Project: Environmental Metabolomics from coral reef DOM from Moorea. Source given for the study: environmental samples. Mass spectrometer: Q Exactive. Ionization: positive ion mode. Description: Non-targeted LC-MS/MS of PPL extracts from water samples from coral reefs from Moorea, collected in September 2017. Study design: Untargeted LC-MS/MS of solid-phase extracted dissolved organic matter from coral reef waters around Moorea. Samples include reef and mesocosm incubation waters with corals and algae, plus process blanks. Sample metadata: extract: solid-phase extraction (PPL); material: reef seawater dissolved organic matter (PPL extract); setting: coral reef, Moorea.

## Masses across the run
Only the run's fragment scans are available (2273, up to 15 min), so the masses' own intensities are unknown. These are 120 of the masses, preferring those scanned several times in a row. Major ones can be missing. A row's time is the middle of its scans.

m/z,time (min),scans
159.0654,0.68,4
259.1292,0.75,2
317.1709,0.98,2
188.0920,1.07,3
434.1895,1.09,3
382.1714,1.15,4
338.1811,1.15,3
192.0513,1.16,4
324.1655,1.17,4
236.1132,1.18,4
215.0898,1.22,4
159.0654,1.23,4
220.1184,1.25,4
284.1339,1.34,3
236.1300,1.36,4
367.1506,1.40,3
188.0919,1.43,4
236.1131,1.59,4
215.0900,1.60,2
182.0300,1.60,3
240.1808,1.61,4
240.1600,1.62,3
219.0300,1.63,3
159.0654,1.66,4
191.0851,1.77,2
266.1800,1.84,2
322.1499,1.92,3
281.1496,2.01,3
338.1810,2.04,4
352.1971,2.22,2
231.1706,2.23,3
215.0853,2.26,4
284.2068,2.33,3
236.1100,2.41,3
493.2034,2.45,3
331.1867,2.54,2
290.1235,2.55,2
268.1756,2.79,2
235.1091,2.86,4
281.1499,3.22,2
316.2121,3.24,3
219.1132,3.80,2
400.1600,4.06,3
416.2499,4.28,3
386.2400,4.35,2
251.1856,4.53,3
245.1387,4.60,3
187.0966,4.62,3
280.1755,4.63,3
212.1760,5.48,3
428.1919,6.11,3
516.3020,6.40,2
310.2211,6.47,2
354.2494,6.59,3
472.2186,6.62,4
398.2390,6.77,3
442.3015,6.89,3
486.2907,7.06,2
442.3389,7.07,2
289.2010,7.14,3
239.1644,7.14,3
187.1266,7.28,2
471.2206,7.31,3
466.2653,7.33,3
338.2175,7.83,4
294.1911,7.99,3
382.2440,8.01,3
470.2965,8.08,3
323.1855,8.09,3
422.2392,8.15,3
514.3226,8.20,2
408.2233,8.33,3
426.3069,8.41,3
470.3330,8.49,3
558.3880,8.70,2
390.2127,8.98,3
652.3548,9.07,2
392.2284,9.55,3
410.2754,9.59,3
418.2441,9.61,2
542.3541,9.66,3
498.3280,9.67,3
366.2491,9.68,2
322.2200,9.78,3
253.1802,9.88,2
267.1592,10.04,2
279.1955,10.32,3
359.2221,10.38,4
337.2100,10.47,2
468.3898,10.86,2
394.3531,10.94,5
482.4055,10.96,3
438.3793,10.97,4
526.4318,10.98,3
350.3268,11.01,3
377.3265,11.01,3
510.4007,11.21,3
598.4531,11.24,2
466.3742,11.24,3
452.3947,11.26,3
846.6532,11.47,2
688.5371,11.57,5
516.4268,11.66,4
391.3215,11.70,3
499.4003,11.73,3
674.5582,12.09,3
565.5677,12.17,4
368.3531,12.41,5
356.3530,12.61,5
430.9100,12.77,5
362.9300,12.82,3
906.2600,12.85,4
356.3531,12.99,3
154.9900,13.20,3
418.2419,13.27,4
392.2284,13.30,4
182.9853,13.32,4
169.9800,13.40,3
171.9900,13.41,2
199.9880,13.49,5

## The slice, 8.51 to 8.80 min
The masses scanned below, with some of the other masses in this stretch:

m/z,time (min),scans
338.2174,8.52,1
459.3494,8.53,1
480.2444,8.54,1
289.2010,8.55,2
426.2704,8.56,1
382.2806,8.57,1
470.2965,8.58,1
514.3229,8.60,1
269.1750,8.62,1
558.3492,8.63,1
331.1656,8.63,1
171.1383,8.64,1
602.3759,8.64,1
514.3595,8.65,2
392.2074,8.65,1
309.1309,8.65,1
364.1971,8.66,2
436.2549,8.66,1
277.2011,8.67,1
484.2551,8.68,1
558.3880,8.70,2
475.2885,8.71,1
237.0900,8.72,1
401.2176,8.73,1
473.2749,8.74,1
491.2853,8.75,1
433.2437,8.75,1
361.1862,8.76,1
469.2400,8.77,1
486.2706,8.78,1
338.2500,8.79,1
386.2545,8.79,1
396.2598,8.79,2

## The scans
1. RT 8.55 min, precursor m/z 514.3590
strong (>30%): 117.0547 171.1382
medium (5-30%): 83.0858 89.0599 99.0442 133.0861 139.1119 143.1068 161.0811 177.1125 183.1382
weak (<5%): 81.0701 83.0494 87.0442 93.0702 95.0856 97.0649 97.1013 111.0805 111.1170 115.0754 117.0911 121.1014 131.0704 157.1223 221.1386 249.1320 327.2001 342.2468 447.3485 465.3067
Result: Ion C24H52NO10+, likely [M+NH4]+ of C24H48O10; structure open. (p = 0.99).
Peaks:
83.0858 C6H11+
89.0599 C4H9O2+
99.0442 C5H7O2+
117.0547 C5H9O3+
121.1014 C9H13+
133.0861 C6H13O3+
139.1119 C9H15O+
143.1068 C8H15O2+
161.0811 C7H13O4+
171.1382 C10H19O2+
177.1125 C8H17O4+
183.1382 C11H19O2+
465.3067 C23H45O9+

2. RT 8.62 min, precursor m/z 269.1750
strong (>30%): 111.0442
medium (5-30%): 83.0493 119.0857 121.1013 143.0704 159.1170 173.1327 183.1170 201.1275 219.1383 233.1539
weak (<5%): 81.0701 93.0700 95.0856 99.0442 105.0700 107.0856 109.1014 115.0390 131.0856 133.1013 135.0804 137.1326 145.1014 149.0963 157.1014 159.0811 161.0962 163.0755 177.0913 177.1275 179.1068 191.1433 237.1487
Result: Ion C15H25O4+, likely [M+H]+ of C15H24O4; structure open. (p = 0.75).
Peaks:
83.0493 C5H7O+
111.0442 C6H7O2+
119.0857 C9H11+
121.1013 C9H13+
133.1013 C10H13+
143.0704 C7H11O3+
157.1014 C12H13+
159.1170 C12H15+
173.1327 C13H17+
183.1170 C14H15+
201.1275 C14H17O+
219.1383 C14H19O2+
233.1539 C15H21O2+ (loss of 2 H2O)

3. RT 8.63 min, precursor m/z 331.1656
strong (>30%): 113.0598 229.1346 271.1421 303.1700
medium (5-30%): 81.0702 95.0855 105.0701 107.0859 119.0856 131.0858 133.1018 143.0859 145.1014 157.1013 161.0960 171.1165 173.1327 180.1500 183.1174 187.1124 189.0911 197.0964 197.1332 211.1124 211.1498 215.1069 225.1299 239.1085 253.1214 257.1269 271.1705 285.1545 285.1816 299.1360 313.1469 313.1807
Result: Ion C18H23N2O4+, likely [M+H]+ of C18H22N2O4; structure open. (p = 0.70).
Peaks:
81.0702 C6H9+
95.0855 C7H11+
105.0701 C8H9+
107.0859 C8H11+
113.0598 C6H9O2+
119.0856 C9H11+
131.0858 C10H11+
133.1018 C10H13+
143.0859 C11H11+
145.1014 C11H13+
157.1013 C12H13+
161.0960 C11H13O+
171.1165 C13H15+
173.1327 C13H17+
183.1174 C14H15+
187.1124 C13H15O+
189.0911 C12H13O2+
197.0964 C14H13O+
197.1332 C15H17+
211.1124 C15H15O+
215.1069 C14H15O2+
229.1346 C14H17N2O+
303.1700 C17H23N2O3+ (loss of CO)

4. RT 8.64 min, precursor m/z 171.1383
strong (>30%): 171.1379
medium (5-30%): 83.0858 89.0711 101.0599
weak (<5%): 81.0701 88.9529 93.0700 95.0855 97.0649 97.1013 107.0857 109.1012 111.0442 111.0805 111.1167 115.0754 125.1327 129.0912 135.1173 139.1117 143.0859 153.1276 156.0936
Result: Ion C10H19O2+, likely [M+H]+ of C10H18O2; structure open. (p = 1.00).
Peaks:
81.0701 C6H9+ (loss of C4H10O2)
83.0858 C6H11+ (loss of C4H8O2)
93.0700 C7H9+
95.0855 C7H11+ (loss of C3H8O2)
97.0649 C6H9O+ (loss of C4H10O)
97.1013 C7H13+ (loss of C3H6O2)
101.0599 C5H9O2+ (loss of C5H10)
107.0857 C8H11+
109.1012 C8H13+ (loss of C2H6O2)
111.0805 C7H11O+ (loss of C3H8O)
111.1167 C8H15+ (loss of C2H4O2)
115.0754 C6H11O2+ (loss of C4H8)
125.1327 C9H17+ (loss of CH2O2)
129.0912 C7H13O2+ (loss of C3H6)
135.1173 C10H15+ (loss of 2 H2O)
139.1117 C9H15O+ (loss of CH4O)
153.1276 C10H17O+ (loss of H2O)
171.1379 C10H19O2+ precursor

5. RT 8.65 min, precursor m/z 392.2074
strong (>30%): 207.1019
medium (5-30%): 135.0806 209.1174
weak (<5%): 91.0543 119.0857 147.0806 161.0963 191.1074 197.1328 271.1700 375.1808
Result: Composition C21H30NO6+; not identified further. (p = 1.00).
Peaks:
135.0806 C9H11O+
147.0806 C10H11O+
207.1019 C12H15O3+
209.1174 C12H17O3+

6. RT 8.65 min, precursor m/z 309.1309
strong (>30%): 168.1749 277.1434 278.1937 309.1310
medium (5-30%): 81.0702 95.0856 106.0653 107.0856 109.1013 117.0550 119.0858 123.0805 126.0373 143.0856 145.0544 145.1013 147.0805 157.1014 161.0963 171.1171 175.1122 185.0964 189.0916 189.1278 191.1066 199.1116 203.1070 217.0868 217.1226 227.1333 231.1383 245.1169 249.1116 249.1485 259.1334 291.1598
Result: Ion C14H22NaO6+, likely [M+Na]+ of C14H22O6; structure open. A better scan would help confirm this. (p = 0.77).
Peaks:
81.0702 C6H9+
95.0856 C7H11+
107.0856 C8H11+
109.1013 C8H13+
117.0550 C5H9O3+
119.0858 C9H11+
123.0805 C8H11O+
143.0856 C11H11+
145.1013 C11H13+
147.0805 C10H11O+
157.1014 C12H13+
161.0963 C11H13O+
171.1171 C13H15+
175.1122 C12H15O+
185.0964 C13H13O+
189.0916 C12H13O2+
189.1278 C13H17O+
191.1066 C12H15O2+
203.1070 C13H15O2+
217.0868 C13H13O3+
217.1226 C14H17O2+
249.1116 C14H17O4+
309.1310 C14H22NaO6+ precursor

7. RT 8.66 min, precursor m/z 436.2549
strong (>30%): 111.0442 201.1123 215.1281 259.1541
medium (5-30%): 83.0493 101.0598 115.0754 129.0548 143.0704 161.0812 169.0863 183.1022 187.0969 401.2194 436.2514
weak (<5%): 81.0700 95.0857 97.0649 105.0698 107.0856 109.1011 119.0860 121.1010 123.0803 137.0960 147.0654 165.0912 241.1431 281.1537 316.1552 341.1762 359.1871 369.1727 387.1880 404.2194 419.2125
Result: Likely (AA-BD)2 linear, O=C(O)CCCCC(=O)OCCCCOC(=O)CCCCC(=O)OCCCCO or a close isomer (C20H34O9, [M+NH4]+). (p = 0.86).
Peaks:
83.0493 C5H7O+
101.0598 C5H9O2+
111.0442 C6H7O2+
115.0754 C6H11O2+
129.0548 C6H9O3+
143.0704 C7H11O3+
147.0654 C6H11O4+
161.0812 C7H13O4+
169.0863 C9H13O3+
183.1022 C10H15O3+
187.0969 C9H15O4+
201.1123 C10H17O4+
215.1281 C11H19O4+
259.1541 C13H23O5+
436.2514 C20H38NO9+ precursor

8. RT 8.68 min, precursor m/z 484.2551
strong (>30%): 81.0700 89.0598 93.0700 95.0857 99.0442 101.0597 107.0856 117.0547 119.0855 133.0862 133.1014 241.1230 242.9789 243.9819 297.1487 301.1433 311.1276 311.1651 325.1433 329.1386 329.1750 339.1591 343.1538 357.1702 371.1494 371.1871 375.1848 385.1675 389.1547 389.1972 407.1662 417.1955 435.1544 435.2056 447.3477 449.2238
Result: Ion formula probably C24H38NO9+. A better scan would help confirm this.

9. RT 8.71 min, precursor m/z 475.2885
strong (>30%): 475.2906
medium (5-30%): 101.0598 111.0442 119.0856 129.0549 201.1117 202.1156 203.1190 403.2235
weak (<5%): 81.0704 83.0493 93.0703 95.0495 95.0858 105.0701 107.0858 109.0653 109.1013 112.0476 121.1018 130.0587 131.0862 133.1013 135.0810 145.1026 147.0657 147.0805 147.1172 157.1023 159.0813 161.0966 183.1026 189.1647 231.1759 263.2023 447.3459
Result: By mass alone: 147.1172 C11H15+, 147.0657 C6H11O4+, 135.0810 C9H11O+, 133.1013 C10H13+, 129.0549 C6H9O3+, 119.0856 C9H11+, 111.0442 C6H7O2+, 109.1013 C8H13+, 109.0653 C7H9O+, 107.0858 C8H11+, 105.0701 C8H9+, 101.0598 C5H9O2+, 95.0858 C7H11+, 95.0495 C6H7O+, 93.0703 C7H9+, 83.0493 C5H7O+, 81.0704 C6H9+.

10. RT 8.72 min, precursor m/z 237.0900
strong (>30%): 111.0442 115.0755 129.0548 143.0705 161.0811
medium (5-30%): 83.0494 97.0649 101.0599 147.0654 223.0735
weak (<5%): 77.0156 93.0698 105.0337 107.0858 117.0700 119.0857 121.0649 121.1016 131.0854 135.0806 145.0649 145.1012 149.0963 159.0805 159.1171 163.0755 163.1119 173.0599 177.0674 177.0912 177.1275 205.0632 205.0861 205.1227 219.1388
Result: Ion formula probably C10H18ClO4+. (p = 0.64).
Peaks:
83.0494 C5H7O+
97.0649 C6H9O+
101.0599 C5H9O2+
111.0442 C6H7O2+
115.0755 C6H11O2+
129.0548 C6H9O3+
143.0705 C7H11O3+ (loss of C3H7ClO)
147.0654 C6H11O4+ (loss of C4H7Cl)
161.0811 C7H13O4+ (loss of C3H5Cl)
223.0735 C9H16ClO4+ (loss of CH2)

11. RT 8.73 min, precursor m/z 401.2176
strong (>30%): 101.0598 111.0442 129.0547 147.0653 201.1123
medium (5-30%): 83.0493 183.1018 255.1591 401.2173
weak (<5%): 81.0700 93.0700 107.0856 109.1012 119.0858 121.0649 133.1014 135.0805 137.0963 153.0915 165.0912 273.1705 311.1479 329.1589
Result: Elutes with scan 7, and together they fit one molecule, C20H34O9, as [M+NH4]+ there and [M+H-H2O]+ here. That would make the ion C20H33O8+.
Peaks:
83.0493 C5H7O+
101.0598 C5H9O2+
111.0442 C6H7O2+
129.0547 C6H9O3+
147.0653 C6H11O4+
183.1018 C10H15O3+
201.1123 C10H17O4+
255.1591 C14H23O4+
401.2173 C20H33O8+ precursor

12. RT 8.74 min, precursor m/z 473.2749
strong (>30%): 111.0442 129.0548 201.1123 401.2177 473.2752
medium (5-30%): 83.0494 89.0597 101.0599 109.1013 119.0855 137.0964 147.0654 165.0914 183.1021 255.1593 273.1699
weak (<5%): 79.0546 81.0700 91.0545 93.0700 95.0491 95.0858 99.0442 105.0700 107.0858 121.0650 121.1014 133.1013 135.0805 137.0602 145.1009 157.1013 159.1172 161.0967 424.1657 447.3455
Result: Ion formula probably C24H41O9+. (p = 0.67).
Peaks:
81.0700 C6H9+
83.0494 C5H7O+
89.0597 C4H9O2+
93.0700 C7H9+
95.0858 C7H11+
101.0599 C5H9O2+
105.0700 C8H9+
107.0858 C8H11+
109.1013 C8H13+
111.0442 C6H7O2+
119.0855 C9H11+
121.0650 C8H9O+
129.0548 C6H9O3+
133.1013 C10H13+
137.0964 C9H13O+
147.0654 C6H11O4+
165.0914 C10H13O2+
183.1021 C10H15O3+
201.1123 C10H17O4+
255.1593 C14H23O4+
273.1699 C14H25O5+
401.2177 C20H33O8+ (loss of C4H8O)
473.2752 C24H41O9+ precursor

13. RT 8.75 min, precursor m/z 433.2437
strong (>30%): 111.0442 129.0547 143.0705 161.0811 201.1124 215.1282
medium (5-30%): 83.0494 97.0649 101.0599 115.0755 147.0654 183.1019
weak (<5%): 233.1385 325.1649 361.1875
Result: Ion C21H37O9+, likely [M+H]+ of C21H36O9; structure open. (p = 0.75).
Peaks:
83.0494 C5H7O+
97.0649 C6H9O+
101.0599 C5H9O2+
111.0442 C6H7O2+
115.0755 C6H11O2+
129.0547 C6H9O3+
143.0705 C7H11O3+
147.0654 C6H11O4+
161.0811 C7H13O4+
183.1019 C10H15O3+
201.1124 C10H17O4+
215.1282 C11H19O4+

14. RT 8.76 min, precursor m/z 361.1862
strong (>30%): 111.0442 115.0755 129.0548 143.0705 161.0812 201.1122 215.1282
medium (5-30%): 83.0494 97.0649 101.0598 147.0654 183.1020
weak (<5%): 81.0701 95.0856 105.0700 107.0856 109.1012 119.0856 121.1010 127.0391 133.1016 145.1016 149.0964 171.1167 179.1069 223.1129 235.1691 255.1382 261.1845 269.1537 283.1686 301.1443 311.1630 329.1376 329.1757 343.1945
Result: Ion C17H29O8+, likely [M+H]+ of C17H28O8; structure open. (p = 0.97).
Peaks:
83.0494 C5H7O+
97.0649 C6H9O+
101.0598 C5H9O2+
107.0856 C8H11+
111.0442 C6H7O2+
115.0755 C6H11O2+
129.0548 C6H9O3+
143.0705 C7H11O3+
147.0654 C6H11O4+
161.0812 C7H13O4+
183.1020 C10H15O3+
201.1122 C10H17O4+
215.1282 C11H19O4+

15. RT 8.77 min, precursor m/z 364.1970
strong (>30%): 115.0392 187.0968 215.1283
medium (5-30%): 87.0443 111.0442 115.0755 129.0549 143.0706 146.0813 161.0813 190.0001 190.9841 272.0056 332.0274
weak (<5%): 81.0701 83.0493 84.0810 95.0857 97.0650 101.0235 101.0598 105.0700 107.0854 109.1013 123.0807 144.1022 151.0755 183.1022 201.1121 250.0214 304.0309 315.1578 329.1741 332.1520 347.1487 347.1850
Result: Ion C16H30NO8+, likely [M+NH4]+ of C16H26O8; structure open. (p = 0.96).
Peaks:
87.0443 C4H7O2+
101.0598 C5H9O2+
111.0442 C6H7O2+
115.0392 C5H7O3+
115.0755 C6H11O2+
129.0549 C6H9O3+
143.0706 C7H11O3+
151.0755 C9H11O2+
161.0813 C7H13O4+
187.0968 C9H15O4+
215.1283 C11H19O4+

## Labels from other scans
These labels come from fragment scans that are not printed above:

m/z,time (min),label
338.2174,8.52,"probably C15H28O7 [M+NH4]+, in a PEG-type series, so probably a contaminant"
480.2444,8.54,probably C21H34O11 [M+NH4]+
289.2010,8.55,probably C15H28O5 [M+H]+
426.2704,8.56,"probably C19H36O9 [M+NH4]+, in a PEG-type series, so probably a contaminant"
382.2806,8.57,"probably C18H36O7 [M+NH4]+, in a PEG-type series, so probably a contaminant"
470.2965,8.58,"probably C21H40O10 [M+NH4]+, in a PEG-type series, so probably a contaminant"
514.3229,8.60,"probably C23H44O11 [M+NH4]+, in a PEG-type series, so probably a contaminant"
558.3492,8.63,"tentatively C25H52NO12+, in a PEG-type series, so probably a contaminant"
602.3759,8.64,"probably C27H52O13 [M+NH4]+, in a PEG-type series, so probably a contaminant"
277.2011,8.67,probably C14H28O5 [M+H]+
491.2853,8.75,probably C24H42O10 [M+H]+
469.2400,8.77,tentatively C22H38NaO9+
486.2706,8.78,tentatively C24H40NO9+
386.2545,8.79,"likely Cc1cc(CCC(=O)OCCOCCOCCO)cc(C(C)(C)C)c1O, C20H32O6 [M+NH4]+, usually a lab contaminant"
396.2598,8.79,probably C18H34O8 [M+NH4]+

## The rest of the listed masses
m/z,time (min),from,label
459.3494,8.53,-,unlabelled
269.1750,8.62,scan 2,probably C15H24O4 [M+H]+
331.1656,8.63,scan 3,probably C18H22N2O4 [M+H]+
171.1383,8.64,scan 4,probably C10H18O2 [M+H]+
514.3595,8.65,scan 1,"probably C24H48O10 [M+NH4]+, in a PEG-type series, so probably a contaminant"
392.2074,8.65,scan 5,C21H30NO6+
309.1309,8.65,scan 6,probably C14H22O6 [M+Na]+
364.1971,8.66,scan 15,probably C16H26O8 [M+NH4]+
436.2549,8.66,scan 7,"likely (AA-BD)2 linear or an isomer, C20H34O9 [M+NH4]+, usually a lab contaminant"
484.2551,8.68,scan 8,tentatively C24H38NO9+
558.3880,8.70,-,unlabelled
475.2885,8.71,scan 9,unlabelled
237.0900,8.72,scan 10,tentatively C10H18ClO4+
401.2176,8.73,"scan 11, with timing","probably [M+H-H2O]+ of the molecule that gives 436.2549 (likely (AA-BD)2 linear or an isomer), usually a lab contaminant"
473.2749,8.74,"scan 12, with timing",probably [M+H-H2O]+ of the molecule that gives 491.2853 (C24H42O10)
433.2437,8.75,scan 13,probably C21H36O9 [M+H]+
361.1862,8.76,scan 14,probably C17H28O8 [M+H]+
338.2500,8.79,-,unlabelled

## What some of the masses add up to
- At 8.66 min, 2 masses probably come from one molecule, likely (AA-BD)2 linear or an isomer (C20H34O9), usually a lab contaminant: 436.2549 [M+NH4]+ and 401.2176 [M+H-H2O]+.
- At 8.75 min, 2 masses probably come from one molecule, C24H42O10: 491.2853 [M+H]+ and 473.2749 [M+H-H2O]+.